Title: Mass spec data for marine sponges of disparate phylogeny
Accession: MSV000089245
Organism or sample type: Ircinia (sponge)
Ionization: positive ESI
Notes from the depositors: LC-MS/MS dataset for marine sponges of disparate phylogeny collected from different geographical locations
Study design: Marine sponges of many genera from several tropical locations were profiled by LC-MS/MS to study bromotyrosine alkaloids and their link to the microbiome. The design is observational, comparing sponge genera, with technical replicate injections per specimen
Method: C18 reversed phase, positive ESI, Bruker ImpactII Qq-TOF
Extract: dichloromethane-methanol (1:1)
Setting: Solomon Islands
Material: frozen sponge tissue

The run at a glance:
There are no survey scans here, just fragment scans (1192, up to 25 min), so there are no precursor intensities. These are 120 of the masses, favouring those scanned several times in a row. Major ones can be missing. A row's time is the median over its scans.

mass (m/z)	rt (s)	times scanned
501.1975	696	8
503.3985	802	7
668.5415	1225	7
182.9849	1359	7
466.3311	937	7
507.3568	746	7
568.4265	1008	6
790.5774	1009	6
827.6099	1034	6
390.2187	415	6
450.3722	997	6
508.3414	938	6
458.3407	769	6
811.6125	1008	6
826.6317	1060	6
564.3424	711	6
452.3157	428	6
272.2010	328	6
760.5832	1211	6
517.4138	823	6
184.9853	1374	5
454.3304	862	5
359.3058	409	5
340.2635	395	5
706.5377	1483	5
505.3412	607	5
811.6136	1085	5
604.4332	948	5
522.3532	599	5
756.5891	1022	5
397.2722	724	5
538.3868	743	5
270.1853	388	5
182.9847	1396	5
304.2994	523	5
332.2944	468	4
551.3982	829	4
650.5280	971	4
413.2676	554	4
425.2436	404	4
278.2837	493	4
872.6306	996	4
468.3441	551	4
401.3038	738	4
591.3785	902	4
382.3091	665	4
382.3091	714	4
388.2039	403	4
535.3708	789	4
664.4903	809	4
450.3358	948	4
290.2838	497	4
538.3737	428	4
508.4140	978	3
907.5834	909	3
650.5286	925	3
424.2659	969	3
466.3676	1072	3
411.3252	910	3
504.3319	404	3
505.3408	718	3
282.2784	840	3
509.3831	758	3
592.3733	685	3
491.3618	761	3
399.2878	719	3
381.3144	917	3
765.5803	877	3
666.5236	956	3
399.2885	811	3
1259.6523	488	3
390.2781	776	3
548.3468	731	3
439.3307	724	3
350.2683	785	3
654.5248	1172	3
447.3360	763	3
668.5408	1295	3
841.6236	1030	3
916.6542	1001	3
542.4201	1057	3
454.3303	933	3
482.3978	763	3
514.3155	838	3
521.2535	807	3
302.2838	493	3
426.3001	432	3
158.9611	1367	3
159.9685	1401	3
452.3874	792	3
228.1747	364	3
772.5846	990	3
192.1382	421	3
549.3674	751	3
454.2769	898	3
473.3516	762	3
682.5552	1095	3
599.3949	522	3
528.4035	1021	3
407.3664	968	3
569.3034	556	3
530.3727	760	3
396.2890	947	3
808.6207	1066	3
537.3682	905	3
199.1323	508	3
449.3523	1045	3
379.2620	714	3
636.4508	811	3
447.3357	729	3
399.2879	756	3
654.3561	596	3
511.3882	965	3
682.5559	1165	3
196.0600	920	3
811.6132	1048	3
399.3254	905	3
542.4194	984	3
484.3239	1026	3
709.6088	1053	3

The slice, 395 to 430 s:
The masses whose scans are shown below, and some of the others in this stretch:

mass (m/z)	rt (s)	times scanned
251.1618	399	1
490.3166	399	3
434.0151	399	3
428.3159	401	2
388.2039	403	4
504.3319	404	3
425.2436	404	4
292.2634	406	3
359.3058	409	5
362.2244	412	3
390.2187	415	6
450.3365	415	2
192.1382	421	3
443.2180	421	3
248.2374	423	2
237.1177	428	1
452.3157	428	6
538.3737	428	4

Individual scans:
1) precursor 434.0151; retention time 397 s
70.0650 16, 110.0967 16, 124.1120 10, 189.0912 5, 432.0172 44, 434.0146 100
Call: Fragments with one fitting formula: 124.1120 C8H14N+, 110.0967 C7H12N+, 70.0650 C4H8N+. Commonly read as 70.0650 (proline immonium), though other structures fit.

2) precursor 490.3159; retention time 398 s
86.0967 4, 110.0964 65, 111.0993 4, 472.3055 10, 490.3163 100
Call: Ion formula C28H44NO6+; adduct and structure open. This scan alone may not settle the call.
Assigned peaks:
- 86.0967: C5H12N+
- 110.0964: C7H12N+
- 472.3055: C28H42NO5+
- 490.3163: precursor
Ranked candidates for C28H43NO6 [M+H]+:
- 0.13 Borrelidin, CC1CC(C)CC(C)C(O)C(C#N)=CC=CCC(C2CCCC2C(=O)O)OC(=O)CC(O)C(C)C1
- 0.87 something else

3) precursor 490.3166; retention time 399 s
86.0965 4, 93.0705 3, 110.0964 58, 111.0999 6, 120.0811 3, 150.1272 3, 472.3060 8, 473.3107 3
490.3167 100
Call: Ion formula C28H44NO6+; adduct and structure open.
Assigned peaks:
- 86.0965: C5H12N+
- 93.0705: C7H9+
- 110.0964: C7H12N+
- 120.0811: C8H10N+
- 150.1272: C10H16N+
- 472.3060: C28H42NO5+
- 490.3167: precursor
Ranked candidates for C28H43NO6 [M+H]+:
- 0.14 Borrelidin, CC1CC(C)CC(C)C(O)C(C#N)=CC=CCC(C2CCCC2C(=O)O)OC(=O)CC(O)C(C)C1
- 0.86 something else

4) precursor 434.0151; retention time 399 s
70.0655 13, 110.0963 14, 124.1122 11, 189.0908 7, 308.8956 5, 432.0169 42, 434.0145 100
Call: Fragments with one fitting formula: 124.1122 C8H14N+, 110.0963 C7H12N+, 70.0655 C4H8N+. Commonly read as 70.0655 (proline immonium), though other structures fit.

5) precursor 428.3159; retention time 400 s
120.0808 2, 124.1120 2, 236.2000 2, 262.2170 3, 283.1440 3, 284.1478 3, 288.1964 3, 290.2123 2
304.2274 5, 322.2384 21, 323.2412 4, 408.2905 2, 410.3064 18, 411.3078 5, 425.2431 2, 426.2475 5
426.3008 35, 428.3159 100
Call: Likely formula C27H41NO3 ([M+H]+, ion C27H42NO3+).

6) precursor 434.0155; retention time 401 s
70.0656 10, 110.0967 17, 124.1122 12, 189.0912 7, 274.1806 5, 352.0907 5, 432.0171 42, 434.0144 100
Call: Fragments with one fitting formula: 124.1122 C8H14N+, 110.0967 C7H12N+, 70.0656 C4H8N+. Commonly read as 70.0656 (proline immonium), though other structures fit.

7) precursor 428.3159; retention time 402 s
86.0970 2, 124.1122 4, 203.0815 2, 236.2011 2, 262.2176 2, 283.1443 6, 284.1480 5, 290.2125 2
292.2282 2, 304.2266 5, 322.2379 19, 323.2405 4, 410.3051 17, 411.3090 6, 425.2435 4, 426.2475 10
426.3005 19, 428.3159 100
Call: Mass differences fit H2O to 410.3051. Tentative formulas, best first: C27H42NO3+, score 0.92. If right, neutral C27H41NO3, [M+H]+. If C27H42NO3+: fragments: 410.3051 C27H40NO2+, 322.2379 C19H32NO3+, 304.2266 C19H30NO2+, 236.2011 C15H26NO+, 124.1122 C8H14N+, 86.0970 C5H12N+.

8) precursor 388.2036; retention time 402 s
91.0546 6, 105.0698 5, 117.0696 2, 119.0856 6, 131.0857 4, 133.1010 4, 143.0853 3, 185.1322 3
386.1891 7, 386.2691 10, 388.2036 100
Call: Fragments with one fitting formula: 143.0853 C11H11+, 133.1010 C10H13+, 131.0857 C10H11+, 119.0856 C9H11+, 117.0696 C9H9+, 105.0698 C8H9+, 91.0546 C7H7+. Commonly read as 91.0546 (benzyl or tropylium), though other structures fit.

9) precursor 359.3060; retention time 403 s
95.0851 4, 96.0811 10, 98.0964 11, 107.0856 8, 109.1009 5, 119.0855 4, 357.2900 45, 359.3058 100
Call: Tentative formulas, best first: C23H39N2O+, score 0.69. If right, neutral C23H38N2O, [M+H]+. If C23H39N2O+: fragment formulas: 119.0855 C9H11+, 109.1009 C8H13+, 107.0856 C8H11+, 98.0964 C6H12N+, 96.0811 C6H10N+, 95.0851 C7H11+.

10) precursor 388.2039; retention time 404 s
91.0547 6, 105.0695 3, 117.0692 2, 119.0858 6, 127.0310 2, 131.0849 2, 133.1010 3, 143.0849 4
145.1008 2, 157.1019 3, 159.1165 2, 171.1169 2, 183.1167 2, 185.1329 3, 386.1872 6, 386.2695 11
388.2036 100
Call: Fragments with one fitting formula: 171.1169 C13H15+, 159.1165 C12H15+, 145.1008 C11H13+, 143.0849 C11H11+, 133.1010 C10H13+, 131.0849 C10H11+, 119.0858 C9H11+, 117.0692 C9H9+, 105.0695 C8H9+, 91.0547 C7H7+. Commonly read as 91.0547 (benzyl or tropylium), though other structures fit.

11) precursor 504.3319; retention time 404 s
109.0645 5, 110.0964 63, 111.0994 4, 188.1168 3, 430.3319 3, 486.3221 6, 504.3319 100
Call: Mass differences fit H2O to 486.3221. Tentative formulas, best first: C29H46NO6+, score 0.87. If C29H46NO6+: peaks explained: 486.3221 C29H44NO5+, 430.3319 C27H44NO3+, 110.0964 C7H12N+, 109.0645 C7H9O+.

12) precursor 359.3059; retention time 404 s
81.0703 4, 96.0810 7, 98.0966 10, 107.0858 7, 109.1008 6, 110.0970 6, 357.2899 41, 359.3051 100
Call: Tentative formulas, best first: C23H39N2O+, score 0.64. If right, neutral C23H38N2O, [M+H]+. If C23H39N2O+: assigned ions: 110.0970 C7H12N+, 109.1008 C8H13+, 107.0858 C8H11+, 98.0966 C6H12N+, 96.0810 C6H10N+, 81.0703 C6H9+.

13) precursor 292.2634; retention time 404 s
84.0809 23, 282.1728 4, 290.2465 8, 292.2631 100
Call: Ion formula C19H34NO+; adduct and structure open.
Assigned peaks:
- 84.0809: C5H10N+
- 292.2631: precursor

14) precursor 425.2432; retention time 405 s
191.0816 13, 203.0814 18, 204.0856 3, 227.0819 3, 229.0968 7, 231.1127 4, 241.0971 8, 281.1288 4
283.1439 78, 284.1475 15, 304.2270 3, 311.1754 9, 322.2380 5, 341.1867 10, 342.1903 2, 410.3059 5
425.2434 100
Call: Likely formula C25H32N2O4 ([M+H]+, ion C25H33N2O4+).
Assigned peaks:
- 191.0816: C10H11N2O2+
- 203.0814: C11H11N2O2+
- 229.0968: C13H13N2O2+
- 231.1127: C13H15N2O2+
- 241.0971: C14H13N2O2+
- 281.1288: C17H17N2O2+
- 283.1439: C17H19N2O2+
- 311.1754: C19H23N2O2+
- 425.2434: precursor

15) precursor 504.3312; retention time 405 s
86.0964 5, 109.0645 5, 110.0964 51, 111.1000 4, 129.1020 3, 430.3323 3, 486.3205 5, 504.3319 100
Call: Precursor ion composition C29H46NO6+; no structure assigned.
Assigned peaks:
- 86.0964: C5H12N+
- 109.0645: C7H9O+
- 110.0964: C7H12N+
- 430.3323: C27H44NO3+
- 486.3205: C29H44NO5+
- 504.3319: precursor

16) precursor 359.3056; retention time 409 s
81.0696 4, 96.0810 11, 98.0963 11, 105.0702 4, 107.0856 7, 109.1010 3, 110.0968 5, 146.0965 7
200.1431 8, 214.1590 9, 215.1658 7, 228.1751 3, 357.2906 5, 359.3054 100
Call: Ion formula probably C23H39N2O+.
Assigned peaks:
- 81.0696: C6H9+
- 96.0810: C6H10N+
- 98.0963: C6H12N+
- 105.0702: C8H9+
- 107.0856: C8H11+
- 109.1010: C8H13+
- 110.0968: C7H12N+
- 146.0965: C10H12N+
- 200.1431: C14H18N+
- 214.1590: C15H20N+
- 215.1658: C15H21N+•
- 228.1751: C16H22N+
- 359.3054: precursor

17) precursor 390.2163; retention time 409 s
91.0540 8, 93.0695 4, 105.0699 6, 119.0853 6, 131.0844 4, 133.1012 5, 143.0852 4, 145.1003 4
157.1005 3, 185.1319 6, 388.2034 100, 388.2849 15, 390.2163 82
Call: Fragments with one fitting formula: 119.0853 C9H11+, 105.0699 C8H9+, 91.0540 C7H7+.

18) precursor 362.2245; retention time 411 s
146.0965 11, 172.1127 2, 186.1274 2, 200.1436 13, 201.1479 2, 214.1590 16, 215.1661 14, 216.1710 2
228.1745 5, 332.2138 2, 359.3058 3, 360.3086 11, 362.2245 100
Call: Mass differences fit CH2O to 332.2138. Fragments with one fitting formula: 146.0965 C10H12N+. Tentative formulas, best first: C21H33NO2P+, score 0.37; C20H32N3OS+, score 0.10.

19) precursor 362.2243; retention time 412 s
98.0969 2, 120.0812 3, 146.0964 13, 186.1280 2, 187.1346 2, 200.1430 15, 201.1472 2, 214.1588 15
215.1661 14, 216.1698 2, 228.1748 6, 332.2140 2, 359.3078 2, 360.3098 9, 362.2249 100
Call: Mass differences fit CH2O to 332.2140. Fragments with one fitting formula: 146.0964 C10H12N+, 120.0812 C8H10N+. Commonly read as 120.0812 (phenylalanine immonium), though other structures fit. Tentative formulas, best first: C21H33NO2P+, score 0.43.

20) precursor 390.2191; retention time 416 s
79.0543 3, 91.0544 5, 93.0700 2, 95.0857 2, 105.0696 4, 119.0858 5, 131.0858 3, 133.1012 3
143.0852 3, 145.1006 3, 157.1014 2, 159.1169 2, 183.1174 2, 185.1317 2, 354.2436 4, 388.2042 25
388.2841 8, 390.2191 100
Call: Fragments with one fitting formula: 159.1169 C12H15+, 157.1014 C12H13+, 145.1006 C11H13+, 143.0852 C11H11+, 133.1012 C10H13+, 131.0858 C10H11+, 119.0858 C9H11+, 105.0696 C8H9+, 95.0857 C7H11+, 93.0700 C7H9+, 91.0544 C7H7+, 79.0543 C6H7+. Commonly read as 91.0544 (benzyl or tropylium), though other structures fit.

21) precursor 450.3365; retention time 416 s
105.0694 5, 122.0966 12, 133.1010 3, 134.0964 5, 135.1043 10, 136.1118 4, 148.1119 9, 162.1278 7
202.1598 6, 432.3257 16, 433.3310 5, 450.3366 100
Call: Ion formula probably C30H44NO2+.
Assigned peaks:
- 105.0694: C8H9+
- 122.0966: C8H12N+
- 133.1010: C10H13+
- 134.0964: C9H12N+
- 135.1043: C9H13N+•
- 136.1118: C9H14N+
- 148.1119: C10H14N+
- 162.1278: C11H16N+
- 432.3257: C30H42NO+
- 450.3366: precursor

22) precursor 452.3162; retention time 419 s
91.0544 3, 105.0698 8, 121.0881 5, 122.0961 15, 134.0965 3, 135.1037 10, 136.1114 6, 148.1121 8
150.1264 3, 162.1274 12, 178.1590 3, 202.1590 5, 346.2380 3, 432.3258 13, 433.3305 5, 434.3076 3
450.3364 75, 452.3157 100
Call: Fragments with one fitting formula: 162.1274 C11H16N+, 148.1121 C10H14N+, 136.1114 C9H14N+, 122.0961 C8H12N+, 105.0698 C8H9+.

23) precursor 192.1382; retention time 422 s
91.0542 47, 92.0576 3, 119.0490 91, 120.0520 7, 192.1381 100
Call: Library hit: DEET; C12H17NO; [M+H]+; CCN(CC)C(=O)c1cccc(C)c1.
Assigned peaks:
- 91.0542: C7H7+ (piece *c1cccc(C)c1)
- 119.0490: C8H7O+ (piece *C(=O)c1cccc(C)c1)
- 192.1381: precursor

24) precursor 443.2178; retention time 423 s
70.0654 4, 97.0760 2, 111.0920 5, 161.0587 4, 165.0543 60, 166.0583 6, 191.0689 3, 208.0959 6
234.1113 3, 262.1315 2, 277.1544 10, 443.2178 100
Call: Ion formula C24H31N2O6+; adduct and structure open.
Assigned peaks:
- 70.0654: C4H8N+
- 97.0760: C5H9N2+
- 111.0920: C6H11N2+
- 161.0587: C10H9O2+
- 165.0543: C9H9O3+
- 191.0689: C11H11O3+
- 208.0959: C11H14NO3+
- 234.1113: C13H16NO3+
- 277.1544: C15H21N2O3+
- 443.2178: precursor

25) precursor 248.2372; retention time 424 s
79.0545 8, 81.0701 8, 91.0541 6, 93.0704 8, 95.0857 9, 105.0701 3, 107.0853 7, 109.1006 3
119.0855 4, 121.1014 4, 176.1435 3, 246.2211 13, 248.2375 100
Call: Ion formula C17H30N+; adduct and structure open.
Assigned peaks:
- 79.0545: C6H7+
- 81.0701: C6H9+
- 91.0541: C7H7+
- 93.0704: C7H9+
- 95.0857: C7H11+
- 105.0701: C8H9+
- 107.0853: C8H11+
- 109.1006: C8H13+
- 119.0855: C9H11+
- 121.1014: C9H13+
- 176.1435: C12H18N+
- 248.2375: precursor

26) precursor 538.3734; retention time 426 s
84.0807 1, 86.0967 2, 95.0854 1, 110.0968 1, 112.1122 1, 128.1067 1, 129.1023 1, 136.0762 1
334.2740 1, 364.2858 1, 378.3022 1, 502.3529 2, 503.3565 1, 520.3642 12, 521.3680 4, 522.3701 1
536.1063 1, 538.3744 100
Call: Ion formula probably C30H52NO7+.
Assigned peaks:
- 84.0807: C5H10N+
- 86.0967: C5H12N+
- 95.0854: C7H11+
- 110.0968: C7H12N+
- 112.1122: C7H14N+
- 128.1067: C7H14NO+
- 136.0762: C8H10NO+
- 334.2740: C21H36NO2+
- 502.3529: C30H48NO5+
- 520.3642: C30H50NO6+
- 538.3744: precursor

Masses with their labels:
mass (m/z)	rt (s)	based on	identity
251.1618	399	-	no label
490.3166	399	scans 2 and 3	probably C28H44NO6+
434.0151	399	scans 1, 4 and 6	no label
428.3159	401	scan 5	probably C27H41NO3 [M+H]+
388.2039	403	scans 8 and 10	no label
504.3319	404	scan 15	C29H46NO6+
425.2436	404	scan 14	probably C25H32N2O4 [M+H]+
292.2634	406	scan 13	C19H34NO+
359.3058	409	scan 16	tentatively C23H39N2O+
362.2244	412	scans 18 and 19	no label
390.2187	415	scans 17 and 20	no label
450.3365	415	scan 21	tentatively C30H44NO2+
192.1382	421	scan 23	putatively DEET, C12H17NO [M+H]+
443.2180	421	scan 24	C24H31N2O6+
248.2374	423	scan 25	C17H30N+
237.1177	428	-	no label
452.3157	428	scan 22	no label
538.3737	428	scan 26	tentatively C30H52NO7+